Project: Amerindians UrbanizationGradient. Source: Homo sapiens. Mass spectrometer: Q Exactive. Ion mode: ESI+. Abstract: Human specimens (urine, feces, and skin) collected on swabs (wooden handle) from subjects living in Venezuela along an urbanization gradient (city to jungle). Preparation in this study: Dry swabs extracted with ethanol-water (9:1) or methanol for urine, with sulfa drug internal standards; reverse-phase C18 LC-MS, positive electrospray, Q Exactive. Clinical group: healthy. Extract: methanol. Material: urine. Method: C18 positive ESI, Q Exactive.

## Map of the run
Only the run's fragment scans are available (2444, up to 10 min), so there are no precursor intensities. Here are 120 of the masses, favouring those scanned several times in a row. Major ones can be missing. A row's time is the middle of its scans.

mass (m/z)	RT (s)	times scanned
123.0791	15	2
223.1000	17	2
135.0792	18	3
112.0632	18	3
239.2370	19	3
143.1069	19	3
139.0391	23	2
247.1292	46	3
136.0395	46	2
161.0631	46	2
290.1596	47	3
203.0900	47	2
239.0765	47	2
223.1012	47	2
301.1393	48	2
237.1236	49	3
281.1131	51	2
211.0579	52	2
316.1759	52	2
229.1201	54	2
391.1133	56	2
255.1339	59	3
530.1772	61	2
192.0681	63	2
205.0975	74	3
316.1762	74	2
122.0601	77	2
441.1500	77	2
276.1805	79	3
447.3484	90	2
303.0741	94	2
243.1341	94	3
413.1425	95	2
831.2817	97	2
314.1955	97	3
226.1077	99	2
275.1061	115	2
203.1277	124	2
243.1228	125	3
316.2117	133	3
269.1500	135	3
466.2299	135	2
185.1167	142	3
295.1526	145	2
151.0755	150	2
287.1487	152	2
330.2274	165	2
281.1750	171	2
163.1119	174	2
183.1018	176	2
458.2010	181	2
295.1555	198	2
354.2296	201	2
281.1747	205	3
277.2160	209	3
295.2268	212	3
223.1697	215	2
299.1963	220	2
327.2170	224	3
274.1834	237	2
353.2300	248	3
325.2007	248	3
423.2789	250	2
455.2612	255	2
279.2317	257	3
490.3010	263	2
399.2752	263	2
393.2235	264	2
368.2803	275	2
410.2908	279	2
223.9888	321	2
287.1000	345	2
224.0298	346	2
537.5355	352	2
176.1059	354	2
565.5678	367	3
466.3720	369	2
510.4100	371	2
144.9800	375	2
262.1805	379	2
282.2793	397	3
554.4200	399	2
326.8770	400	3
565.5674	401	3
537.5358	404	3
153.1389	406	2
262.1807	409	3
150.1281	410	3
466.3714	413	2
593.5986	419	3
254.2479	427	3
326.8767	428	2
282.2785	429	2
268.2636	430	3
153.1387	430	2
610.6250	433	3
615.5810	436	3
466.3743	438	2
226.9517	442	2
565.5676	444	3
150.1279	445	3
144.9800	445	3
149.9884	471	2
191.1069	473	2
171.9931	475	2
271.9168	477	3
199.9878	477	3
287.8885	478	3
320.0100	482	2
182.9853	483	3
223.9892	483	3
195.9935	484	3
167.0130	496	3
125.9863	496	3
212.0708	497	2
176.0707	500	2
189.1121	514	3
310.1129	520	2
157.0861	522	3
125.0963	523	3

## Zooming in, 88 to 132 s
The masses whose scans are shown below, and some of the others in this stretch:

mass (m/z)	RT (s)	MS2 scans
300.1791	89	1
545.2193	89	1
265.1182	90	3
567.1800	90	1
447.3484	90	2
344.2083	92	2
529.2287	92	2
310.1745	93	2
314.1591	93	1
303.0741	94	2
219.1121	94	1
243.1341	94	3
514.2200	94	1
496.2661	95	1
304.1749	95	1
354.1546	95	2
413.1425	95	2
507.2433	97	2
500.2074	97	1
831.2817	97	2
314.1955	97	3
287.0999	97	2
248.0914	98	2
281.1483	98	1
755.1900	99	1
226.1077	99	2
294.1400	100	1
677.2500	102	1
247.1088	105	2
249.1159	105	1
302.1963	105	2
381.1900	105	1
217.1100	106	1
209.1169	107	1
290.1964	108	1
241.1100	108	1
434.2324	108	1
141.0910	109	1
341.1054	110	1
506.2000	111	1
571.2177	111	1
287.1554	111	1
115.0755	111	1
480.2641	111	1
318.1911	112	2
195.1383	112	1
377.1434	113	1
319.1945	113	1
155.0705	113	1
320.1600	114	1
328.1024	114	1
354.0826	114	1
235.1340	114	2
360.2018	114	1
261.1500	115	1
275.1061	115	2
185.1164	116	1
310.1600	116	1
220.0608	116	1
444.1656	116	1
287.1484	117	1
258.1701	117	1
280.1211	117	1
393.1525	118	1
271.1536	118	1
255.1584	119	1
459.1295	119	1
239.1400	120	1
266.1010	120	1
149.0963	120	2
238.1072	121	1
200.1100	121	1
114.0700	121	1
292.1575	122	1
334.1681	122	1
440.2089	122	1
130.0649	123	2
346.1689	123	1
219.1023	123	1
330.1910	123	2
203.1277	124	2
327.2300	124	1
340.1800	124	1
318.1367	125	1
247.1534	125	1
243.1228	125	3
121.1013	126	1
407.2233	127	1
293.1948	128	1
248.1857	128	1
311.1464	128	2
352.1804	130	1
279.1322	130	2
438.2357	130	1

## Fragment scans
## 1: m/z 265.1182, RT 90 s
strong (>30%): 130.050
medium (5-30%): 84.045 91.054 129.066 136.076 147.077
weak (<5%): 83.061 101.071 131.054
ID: Phenylacetylglutamine, C13H16N2O4, [M+H]+, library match (level 2). SMILES NC(=O)CCC(NC(=O)Cc1ccccc1)C(=O)O.
Fragment ions: 147.077 C5H11N2O3+ from *NC(CCC(N)=O)C(=O)O | 136.076 C8H10NO+ from *NC(=O)Cc1ccccc1 | 130.050 C5H8NO3+ from *C(CCC(N)=O)C(=O)O | 129.066 C5H9N2O2+ | 101.071 C4H9N2O+ | 91.054 C7H7+ benzyl/tropylium | 84.045 C4H6NO+ | 83.061 C4H7N2+

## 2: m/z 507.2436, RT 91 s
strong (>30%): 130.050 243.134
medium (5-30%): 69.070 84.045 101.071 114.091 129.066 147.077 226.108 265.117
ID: Ion formula C22H36N4NaO8+; adduct and structure open. This ion alone may not settle the call. Estimated probability 0.96.
Fragment ions: 243.134 C11H19N2O4+ | 226.108 C11H16NO4+ | 147.077 C5H11N2O3+ | 130.050 C5H8NO3+ | 129.066 C5H9N2O2+ | 114.091 C6H12NO+ | 101.071 C4H9N2O+ | 84.045 C4H6NO+ | 69.070 C5H9+

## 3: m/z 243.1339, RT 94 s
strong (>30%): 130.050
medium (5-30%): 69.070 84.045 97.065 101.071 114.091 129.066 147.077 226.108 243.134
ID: Ion formula C11H19N2O4+; adduct and structure open. Estimated probability 1.00. Likely class: Carboxylic acids and derivatives.
Fragment ions: 243.134 C11H19N2O4+ (precursor) | 226.108 C11H16NO4+ | 147.077 C5H11N2O3+ | 130.050 C5H8NO3+ | 129.066 C5H9N2O2+ | 114.091 C6H12NO+ | 101.071 C4H9N2O+ | 97.065 C6H9O+ | 84.045 C4H6NO+ | 69.070 C5H9+

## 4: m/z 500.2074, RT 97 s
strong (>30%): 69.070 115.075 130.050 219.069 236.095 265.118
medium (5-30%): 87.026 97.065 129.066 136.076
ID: Small ions: 130.050 C5H8NO3+, 129.066 C5H9N2O2+, 69.070 C5H9+. Formula: undetermined. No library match.

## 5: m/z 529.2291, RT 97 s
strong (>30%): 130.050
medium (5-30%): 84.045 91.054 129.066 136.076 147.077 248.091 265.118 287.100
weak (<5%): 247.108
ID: Ion formula C26H33N4O8+; adduct and structure open. Estimated probability 1.00.
Fragment ions: 287.100 C10H15N4O6+ | 265.118 C13H17N2O4+ | 248.091 C13H14NO4+ | 247.108 C13H15N2O3+ | 147.077 C5H11N2O3+ | 136.076 C8H10NO+ | 130.050 C5H8NO3+ | 129.066 C5H9N2O2+ | 91.054 C7H7+ | 84.045 C4H6NO+

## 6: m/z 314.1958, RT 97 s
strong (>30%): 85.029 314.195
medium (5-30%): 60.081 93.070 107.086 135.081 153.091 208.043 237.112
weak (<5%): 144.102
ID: [M+H]+ of CAR 9:2;O, C16H27NO5 (rule-based lipid annotation).
Fragment ions: 314.195 C16H28NO5+ (precursor) | 237.112 C13H17O4+ | 153.091 C9H13O2+ | 144.102 C7H14NO2+ | 135.081 C9H11O+ | 107.086 C8H11+ | 93.070 C7H9+ | 85.029 C4H5O2+ | 60.081 C3H10N+

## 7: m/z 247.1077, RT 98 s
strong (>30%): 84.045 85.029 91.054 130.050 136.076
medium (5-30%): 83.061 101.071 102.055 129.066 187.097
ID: C13H16N2O4, seen as [M+H-H2O]+; assigned to Phenylacetylglutamine, NC(=O)CCC(NC(=O)Cc1ccccc1)C(=O)O. Estimated probability 0.90. Likely class: Carboxylic acids and derivatives.
Fragment ions: 136.076 C8H10NO+ from *NC(=O)Cc1ccccc1 | 130.050 C5H8NO3+ from *C(CCC(N)=O)C(=O)O | 129.066 C5H9N2O2+ | 102.055 C4H8NO2+ | 101.071 C4H9N2O+ | 91.054 C7H7+ benzyl/tropylium | 85.029 C4H5O2+ | 84.045 C4H6NO+ | 83.061 C4H7N2+
Structure candidates, most likely first: Phenylacetylglutamine, NC(=O)CCC(NC(=O)Cc1ccccc1)C(=O)O as [M+H-H2O]+ (90%) | Antineoplaston A10, O=C1CCC(NC(=O)Cc2ccccc2)C(=O)N1 as [M+H]+ (7%) | other (3%)

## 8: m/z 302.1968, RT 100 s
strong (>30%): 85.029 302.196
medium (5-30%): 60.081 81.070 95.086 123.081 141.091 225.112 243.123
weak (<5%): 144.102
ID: [M+H]+ of CAR 8:1;O, C15H27NO5 (rule-based lipid annotation).
Fragment ions: 302.196 C15H28NO5+ (precursor) | 243.123 C12H19O5+ | 225.112 C12H17O4+ | 144.102 C7H14NO2+ | 141.091 C8H13O2+ | 123.081 C8H11O+ | 95.086 C7H11+ | 85.029 C4H5O2+ | 81.070 C6H9+ | 60.081 C3H10N+

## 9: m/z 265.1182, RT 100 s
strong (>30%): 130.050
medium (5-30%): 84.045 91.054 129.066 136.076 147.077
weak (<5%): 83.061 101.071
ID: Phenylacetylglutamine, C13H16N2O4, [M+H]+, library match (level 2). SMILES NC(=O)CCC(NC(=O)Cc1ccccc1)C(=O)O.
Fragment ions: 147.077 C5H11N2O3+ from *NC(CCC(N)=O)C(=O)O | 136.076 C8H10NO+ from *NC(=O)Cc1ccccc1 | 130.050 C5H8NO3+ from *C(CCC(N)=O)C(=O)O | 129.066 C5H9N2O2+ | 101.071 C4H9N2O+ | 91.054 C7H7+ benzyl/tropylium | 84.045 C4H6NO+ | 83.061 C4H7N2+

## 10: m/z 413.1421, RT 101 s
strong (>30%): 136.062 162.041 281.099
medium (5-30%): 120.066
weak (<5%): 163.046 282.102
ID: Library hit: N6-Threonylcarbamoyladenosine; C15H20N6O8; [M+H]+; C1(n2cnc3c(NC(=O)NC(C(=O)O)C(C)O)ncnc32)OC(CO)C(O)C1O.
Fragment ions: 281.099 C10H13N6O4+ from *n1cnc2c(NC(=O)NC(C(=O)O)C(C)O)ncnc21 | 162.041 C6H4N5O+ | 136.062 C5H6N5+ protonated adenine | 120.066 C4H10NO3+ from *NC(C(=O)O)C(C)O

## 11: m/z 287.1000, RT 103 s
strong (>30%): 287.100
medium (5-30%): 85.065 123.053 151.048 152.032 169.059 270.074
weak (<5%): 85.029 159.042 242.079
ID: Formula C13H16N2O4, ion [M+Na]+. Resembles Phenylacetylglutamine (NC(=O)CCC(NC(=O)Cc1ccccc1)C(=O)O) but not peak for peak; possibly an isomer.
Fragment ions: 287.100 C13H16N2NaO4+ (precursor) | 270.074 C13H13NNaO4+ | 169.059 C5H10N2NaO3+ | 152.032 C5H7NNaO3+ | 151.048 C5H8N2NaO2+ | 123.053 C4H8N2NaO+

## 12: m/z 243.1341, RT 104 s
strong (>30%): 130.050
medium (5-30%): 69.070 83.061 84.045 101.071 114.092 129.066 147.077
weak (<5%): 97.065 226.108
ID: Ion formula C11H19N2O4+; adduct and structure open. Estimated probability 1.00.
Fragment ions: 147.077 C5H11N2O3+ | 130.050 C5H8NO3+ | 129.066 C5H9N2O2+ | 114.092 C6H12NO+ | 101.071 C4H9N2O+ | 97.065 C6H9O+ | 84.045 C4H6NO+ | 83.061 C4H7N2+ | 69.070 C5H9+

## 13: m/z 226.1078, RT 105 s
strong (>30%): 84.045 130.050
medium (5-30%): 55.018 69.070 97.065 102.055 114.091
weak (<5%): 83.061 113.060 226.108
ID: Ion formula C11H16NO4+; adduct and structure open. Estimated probability 0.99.
Fragment ions: 226.108 C11H16NO4+ (precursor) | 130.050 C5H8NO3+ | 114.091 C6H12NO+ | 113.060 C6H9O2+ | 102.055 C4H8NO2+ | 97.065 C6H9O+ | 84.045 C4H6NO+ | 69.070 C5H9+ | 55.018 C3H3O+

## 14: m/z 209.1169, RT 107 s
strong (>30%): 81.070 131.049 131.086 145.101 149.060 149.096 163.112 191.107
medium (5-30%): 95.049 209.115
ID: Ion formula C12H17O3+; adduct and structure open. Estimated probability 0.91.
Fragment ions: 191.107 C12H15O2+ | 163.112 C11H15O+ | 149.096 C10H13O+ | 149.060 C9H9O2+ | 145.101 C11H13+ | 131.086 C10H11+ | 131.049 C9H7O+ | 95.049 C6H7O+ | 81.070 C6H9+

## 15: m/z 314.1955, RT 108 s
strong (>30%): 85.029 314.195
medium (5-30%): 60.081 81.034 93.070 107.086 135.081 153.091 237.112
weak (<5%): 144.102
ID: Fragments are those of a acylcarnitine. Mass fits CAR 9:2;O, C16H27NO5, as [M+H]+.
Fragment ions: 314.195 C16H28NO5+ (precursor) | 237.112 C13H17O4+ | 153.091 C9H13O2+ | 144.102 C7H14NO2+ | 135.081 C9H11O+ | 107.086 C8H11+ | 93.070 C7H9+ | 85.029 C4H5O2+ | 81.034 C5H5O+ | 60.081 C3H10N+

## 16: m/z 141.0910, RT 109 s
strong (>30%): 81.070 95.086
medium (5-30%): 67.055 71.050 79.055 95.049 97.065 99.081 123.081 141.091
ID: Ion formula C8H13O2+; adduct and structure open. Estimated probability 1.00.
Fragment ions: 141.091 C8H13O2+ (precursor) | 123.081 C8H11O+ | 99.081 C6H11O+ | 97.065 C6H9O+ | 95.086 C7H11+ | 95.049 C6H7O+ | 81.070 C6H9+ | 79.055 C6H7+ | 71.050 C4H7O+ | 67.055 C5H7+

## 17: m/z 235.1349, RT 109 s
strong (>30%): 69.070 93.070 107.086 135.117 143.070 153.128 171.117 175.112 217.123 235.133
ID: Ion formula C14H19O3+; adduct and structure open. Estimated probability 0.92.
Fragment ions: 235.133 C14H19O3+ (precursor) | 217.123 C14H17O2+ | 175.112 C12H15O+ | 171.117 C13H15+ | 153.128 C10H17O+ | 143.070 C7H11O3+ | 135.117 C10H15+ | 107.086 C8H11+ | 93.070 C7H9+ | 69.070 C5H9+

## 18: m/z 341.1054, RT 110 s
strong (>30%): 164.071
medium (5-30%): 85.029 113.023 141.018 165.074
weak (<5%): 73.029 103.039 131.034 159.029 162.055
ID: Small ions: 113.023 C5H5O3+, 85.029 C4H5O2+. Formula: undetermined. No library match.

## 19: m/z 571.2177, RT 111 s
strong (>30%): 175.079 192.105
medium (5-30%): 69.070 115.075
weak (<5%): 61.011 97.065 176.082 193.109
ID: Ion formula probably C29H32N4NaO7+. This ion alone may not settle the call.

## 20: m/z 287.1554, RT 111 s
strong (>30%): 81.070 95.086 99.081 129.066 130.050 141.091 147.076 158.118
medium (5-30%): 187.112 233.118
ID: Small ions: 129.066 C5H9N2O2+, 95.086 C7H11+, 81.070 C6H9+. Formula: undetermined. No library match.

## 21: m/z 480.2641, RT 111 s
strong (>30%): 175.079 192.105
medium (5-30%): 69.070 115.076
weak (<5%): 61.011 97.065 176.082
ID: Small ions: 69.070 C5H9+. Formula: undetermined. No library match.

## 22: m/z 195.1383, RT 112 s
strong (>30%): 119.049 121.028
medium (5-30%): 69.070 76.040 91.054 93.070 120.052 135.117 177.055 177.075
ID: Ion C12H19O2+, likely [M+H]+ of C12H18O2; structure open. Much of the strong signal is not assigned to this ion.

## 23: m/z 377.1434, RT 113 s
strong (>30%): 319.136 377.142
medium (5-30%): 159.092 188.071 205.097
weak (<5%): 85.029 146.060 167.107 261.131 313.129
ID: Small ions: 159.092 C10H11N2+, 85.029 C4H5O2+. Commonly read as 159.092 (tryptophan immonium), though other structures fit. Formula: undetermined. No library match.

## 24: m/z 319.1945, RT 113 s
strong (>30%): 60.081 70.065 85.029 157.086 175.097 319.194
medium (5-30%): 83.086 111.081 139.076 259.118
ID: Ion formula probably C15H28NO6+. What was isolated is the M+1 isotope of that ion. Estimated probability 0.55.

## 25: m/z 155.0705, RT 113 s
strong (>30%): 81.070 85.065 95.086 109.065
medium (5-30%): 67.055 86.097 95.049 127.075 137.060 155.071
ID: Neutral losses: H2O to 137.060, CH2O2 to 109.065, C2H4O2 to 95.049, C2H2O3 to 81.070. Small ions: 95.086 C7H11+, 81.070 C6H9+, 67.055 C5H7+. Formula: undetermined. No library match.

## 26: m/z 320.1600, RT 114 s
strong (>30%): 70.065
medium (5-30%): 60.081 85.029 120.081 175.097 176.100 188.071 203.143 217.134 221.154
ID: [M+H]+ of C16H21N3O4; a weak lead is Pro-Phe-Gly, O=C(O)CNC(=O)C(Cc1ccccc1)NC(=O)C1CCCN1 or something close to it. This scan alone may not settle the call. Estimated probability 0.61.
Fragment ions: 221.154 C14H21O2+ | 217.134 C13H17N2O+ | 203.143 C14H19O+ | 188.071 C11H10NO2+ | 175.097 C8H15O4+ | 120.081 C8H10N+ | 85.029 C4H5O2+ | 70.065 C4H8N+ | 60.081 C3H10N+

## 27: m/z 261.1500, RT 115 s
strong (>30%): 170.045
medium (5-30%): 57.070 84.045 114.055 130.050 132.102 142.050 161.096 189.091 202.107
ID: Small ions: 57.070 C4H9+. Formula: undetermined. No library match.

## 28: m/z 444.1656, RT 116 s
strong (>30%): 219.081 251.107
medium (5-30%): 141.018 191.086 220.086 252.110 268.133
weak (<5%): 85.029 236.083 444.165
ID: Neutral losses: C6H8O6 to 268.133. Tentative formulas, best first: C15H30N3O10S+, score 0.15. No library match.

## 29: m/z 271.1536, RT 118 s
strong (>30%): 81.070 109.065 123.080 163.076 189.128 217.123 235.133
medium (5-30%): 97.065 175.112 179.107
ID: Ion formula probably C14H23O5+. This ion alone may not settle the call. Estimated probability 0.79.
Fragment ions: 235.133 C14H19O3+ | 217.123 C14H17O2+ | 189.128 C13H17O+ | 179.107 C11H15O2+ | 175.112 C12H15O+ | 123.080 C8H11O+ | 109.065 C7H9O+ | 97.065 C6H9O+ | 81.070 C6H9+

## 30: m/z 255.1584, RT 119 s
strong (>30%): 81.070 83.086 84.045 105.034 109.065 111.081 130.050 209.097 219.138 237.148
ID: Ion formula C14H23O4+; adduct and structure open. Estimated probability 0.99.
Fragment ions: 237.148 C14H21O3+ | 219.138 C14H19O2+ | 111.081 C7H11O+ | 109.065 C7H9O+ | 105.034 C7H5O+ | 83.086 C6H11+ | 81.070 C6H9+

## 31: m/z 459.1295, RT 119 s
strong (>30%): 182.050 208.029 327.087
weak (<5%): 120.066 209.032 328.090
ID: Likely CSc1nc(NC(=O)NC(C(=O)O)C(C)O)c2ncn(C3OC(CO)C(O)C3O)c2n1 (C16H22N6O8S, [M+H]+). Estimated probability 0.74.
Fragment ions: 327.087 C11H15N6O4S+ from *n1cnc2c(NC(=O)NC(C(=O)O)C(C)O)nc(SC)nc21 | 208.029 C7H6N5OS+ | 182.050 C6H8N5S+
Structure candidates for C16H22N6O8S [M+H]+, most likely first: CSc1nc(NC(=O)NC(C(=O)O)C(C)O)c2ncn(C3OC(CO)C(O)C3O)c2n1 (74%) | other (26%)

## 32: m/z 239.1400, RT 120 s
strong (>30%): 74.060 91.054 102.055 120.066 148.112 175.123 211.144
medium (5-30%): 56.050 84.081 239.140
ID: Ion formula probably C12H19N2O3+. Estimated probability 0.63.
Fragment ions: 239.140 C12H19N2O3+ (precursor) | 211.144 C11H19N2O2+ | 175.123 C11H15N2+ | 148.112 C10H14N+ | 120.066 C4H10NO3+ | 102.055 C4H8NO2+ | 91.054 C7H7+ | 84.081 C5H10N+ | 74.060 C3H8NO+ | 56.050 C3H6N+

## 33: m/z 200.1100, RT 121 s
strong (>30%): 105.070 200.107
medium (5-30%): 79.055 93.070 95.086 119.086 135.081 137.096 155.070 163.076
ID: Ion formula C13H14NO+; adduct and structure open. Estimated probability 0.91.
Fragment ions: 200.107 C13H14NO+ (precursor) | 135.081 C9H11O+ | 119.086 C9H11+ | 105.070 C8H9+ | 95.086 C7H11+ | 93.070 C7H9+ | 79.055 C6H7+

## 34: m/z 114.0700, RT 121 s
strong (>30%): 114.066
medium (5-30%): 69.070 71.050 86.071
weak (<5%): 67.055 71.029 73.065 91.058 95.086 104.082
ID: Formula: undetermined. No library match.

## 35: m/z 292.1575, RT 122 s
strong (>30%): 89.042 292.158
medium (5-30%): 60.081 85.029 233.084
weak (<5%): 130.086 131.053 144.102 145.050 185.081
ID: Ion formula probably C13H26NO4S+. This scan alone may not settle the call. Estimated probability 0.76.
Fragment ions: 292.158 C13H26NO4S+ (precursor) | 233.084 C10H17O4S+ | 185.081 C9H13O4+ | 130.086 C6H12NO2+ | 89.042 C4H9S+ | 85.029 C4H5O2+ | 60.081 C3H10N+

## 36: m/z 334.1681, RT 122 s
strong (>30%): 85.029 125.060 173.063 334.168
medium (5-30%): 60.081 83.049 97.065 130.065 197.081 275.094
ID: Ion formula probably C15H28NO5S+. This ion alone may not settle the call. Estimated probability 0.68.
Fragment ions: 334.168 C15H28NO5S+ (precursor) | 275.094 C12H19O5S+ | 197.081 C10H13O4+ | 173.063 C8H13O2S+ | 130.065 C9H8N+ | 125.060 C7H9O2+ | 97.065 C6H9O+ | 85.029 C4H5O2+ | 83.049 C5H7O+ | 60.081 C3H10N+

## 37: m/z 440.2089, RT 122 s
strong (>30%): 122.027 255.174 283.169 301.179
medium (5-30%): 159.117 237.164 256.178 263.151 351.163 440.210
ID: Ion formula probably C22H34NO6S+. Estimated probability 0.68.
Fragment ions: 440.210 C22H34NO6S+ (precursor) | 351.163 C19H27O4S+ | 301.179 C19H25O3+ | 283.169 C19H23O2+ | 255.174 C18H23O+ | 237.164 C18H21+ | 159.117 C12H15+ | 122.027 C3H8NO2S+

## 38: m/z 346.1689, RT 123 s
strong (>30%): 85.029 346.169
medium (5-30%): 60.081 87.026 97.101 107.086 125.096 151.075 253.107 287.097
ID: Ion formula C16H28NO5S+; adduct and structure open. This ion alone may not settle the call. Estimated probability 0.92.
Fragment ions: 346.169 C16H28NO5S+ (precursor) | 253.107 C13H17O5+ | 151.075 C9H11O2+ | 125.096 C8H13O+ | 107.086 C8H11+ | 97.101 C7H13+ | 87.026 C4H7S+ | 85.029 C4H5O2+ | 60.081 C3H10N+

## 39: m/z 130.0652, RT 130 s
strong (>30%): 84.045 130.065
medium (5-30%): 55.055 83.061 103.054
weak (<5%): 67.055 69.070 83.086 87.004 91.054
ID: Ion formula C9H8N+; adduct and structure open. This ion alone may not settle the call.

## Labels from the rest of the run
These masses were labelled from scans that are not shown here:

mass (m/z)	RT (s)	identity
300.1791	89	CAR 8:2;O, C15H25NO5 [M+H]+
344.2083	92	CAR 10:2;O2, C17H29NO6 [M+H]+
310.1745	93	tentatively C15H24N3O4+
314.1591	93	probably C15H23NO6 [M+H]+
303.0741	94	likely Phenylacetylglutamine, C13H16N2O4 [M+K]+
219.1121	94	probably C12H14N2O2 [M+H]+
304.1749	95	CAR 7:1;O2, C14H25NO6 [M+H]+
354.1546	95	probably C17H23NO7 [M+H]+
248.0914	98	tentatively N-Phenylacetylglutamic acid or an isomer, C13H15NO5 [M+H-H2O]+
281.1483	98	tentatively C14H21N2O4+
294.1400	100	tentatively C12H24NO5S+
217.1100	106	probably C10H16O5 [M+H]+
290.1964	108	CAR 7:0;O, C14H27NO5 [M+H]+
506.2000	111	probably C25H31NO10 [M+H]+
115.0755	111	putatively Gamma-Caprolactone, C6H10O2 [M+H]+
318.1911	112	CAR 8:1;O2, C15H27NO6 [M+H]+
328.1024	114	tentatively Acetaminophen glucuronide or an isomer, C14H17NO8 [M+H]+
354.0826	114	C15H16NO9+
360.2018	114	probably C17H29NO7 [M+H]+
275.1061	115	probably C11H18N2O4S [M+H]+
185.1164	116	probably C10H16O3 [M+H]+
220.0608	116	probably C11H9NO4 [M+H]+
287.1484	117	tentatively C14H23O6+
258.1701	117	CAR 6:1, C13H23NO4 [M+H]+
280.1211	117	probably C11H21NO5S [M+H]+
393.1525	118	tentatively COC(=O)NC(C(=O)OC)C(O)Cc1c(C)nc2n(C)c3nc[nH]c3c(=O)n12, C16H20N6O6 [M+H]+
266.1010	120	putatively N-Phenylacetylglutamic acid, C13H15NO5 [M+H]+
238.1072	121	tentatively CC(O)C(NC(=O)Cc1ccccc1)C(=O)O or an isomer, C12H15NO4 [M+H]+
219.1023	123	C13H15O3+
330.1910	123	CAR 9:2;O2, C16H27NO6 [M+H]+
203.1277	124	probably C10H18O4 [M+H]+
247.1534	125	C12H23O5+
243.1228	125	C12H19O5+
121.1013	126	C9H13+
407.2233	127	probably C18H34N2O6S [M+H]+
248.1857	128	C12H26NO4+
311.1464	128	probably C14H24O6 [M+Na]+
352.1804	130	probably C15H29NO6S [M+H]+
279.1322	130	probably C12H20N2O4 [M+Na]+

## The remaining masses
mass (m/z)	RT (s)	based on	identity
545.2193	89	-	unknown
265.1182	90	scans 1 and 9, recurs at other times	putatively Phenylacetylglutamine, C13H16N2O4 [M+H]+ (perhaps background, or a peak's tail)
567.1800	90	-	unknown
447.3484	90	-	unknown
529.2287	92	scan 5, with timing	probably [2M+H]+ of the molecule that gives 303.0741 (likely Phenylacetylglutamine)
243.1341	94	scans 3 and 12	C11H19N2O4+
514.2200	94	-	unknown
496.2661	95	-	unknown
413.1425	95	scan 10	putatively N6-Threonylcarbamoyladenosine, C15H20N6O8 [M+H]+
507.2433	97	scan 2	probably C22H36N4NaO8+
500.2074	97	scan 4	unknown
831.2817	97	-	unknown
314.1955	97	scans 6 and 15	CAR 9:2;O, C16H27NO5 [M+H]+
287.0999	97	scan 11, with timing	probably [M+Na]+ of the molecule that gives 303.0741 (likely Phenylacetylglutamine)
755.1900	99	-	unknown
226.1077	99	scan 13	C11H16NO4+
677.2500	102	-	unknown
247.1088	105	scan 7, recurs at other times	Phenylacetylglutamine, C13H16N2O4 [M+H-H2O]+ (perhaps background, or a peak's tail)
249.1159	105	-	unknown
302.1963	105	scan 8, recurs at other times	CAR 8:1;O, C15H27NO5 [M+H]+ (perhaps background, or a peak's tail)
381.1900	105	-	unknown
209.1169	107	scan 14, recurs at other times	C12H17O3+ (perhaps background, or a peak's tail)
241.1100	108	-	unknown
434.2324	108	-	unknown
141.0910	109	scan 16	C8H13O2+
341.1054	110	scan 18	unknown
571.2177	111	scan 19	tentatively C29H32N4NaO7+
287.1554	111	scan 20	unknown
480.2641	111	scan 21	unknown
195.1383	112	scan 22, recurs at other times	probably C12H18O2 [M+H]+ (the spectrum may be mixed) (perhaps background, or a peak's tail)
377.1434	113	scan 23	unknown
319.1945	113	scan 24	perhaps an isotope peak of C15H28NO6+
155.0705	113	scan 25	unknown
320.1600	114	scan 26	tentatively Pro-Phe-Gly or an isomer, C16H21N3O4 [M+H]+
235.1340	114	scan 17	C14H19O3+
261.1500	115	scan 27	unknown
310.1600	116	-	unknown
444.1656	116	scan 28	unknown
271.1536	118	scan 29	tentatively C14H23O5+
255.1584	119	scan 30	C14H23O4+
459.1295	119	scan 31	likely CSc1nc(NC(=O)NC(C(=O)O)C(C)O)c2ncn(C3OC(CO)C(O)C3O)c2n1, C16H22N6O8S [M+H]+
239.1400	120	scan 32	tentatively C12H19N2O3+
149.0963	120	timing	probably [M+H-2H2O]+ of the molecule that gives 185.1164 (C10H16O3)
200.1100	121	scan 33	C13H14NO+
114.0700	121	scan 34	unknown
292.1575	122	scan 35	tentatively C13H26NO4S+
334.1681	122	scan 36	tentatively C15H28NO5S+
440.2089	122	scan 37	tentatively C22H34NO6S+
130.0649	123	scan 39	probably C9H8N+
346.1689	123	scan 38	probably C16H28NO5S+
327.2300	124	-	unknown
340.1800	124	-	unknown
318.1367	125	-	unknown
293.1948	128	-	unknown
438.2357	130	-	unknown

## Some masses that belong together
- At 94 s, 3 masses probably come from one molecule, likely Phenylacetylglutamine (C13H16N2O4): 303.0741 [M+K]+, 287.0999 [M+Na]+ and 529.2287 [2M+H]+.
- At 116 s, 2 masses probably come from one molecule, C10H16O3: 185.1164 [M+H]+ and 149.0963 [M+H-2H2O]+.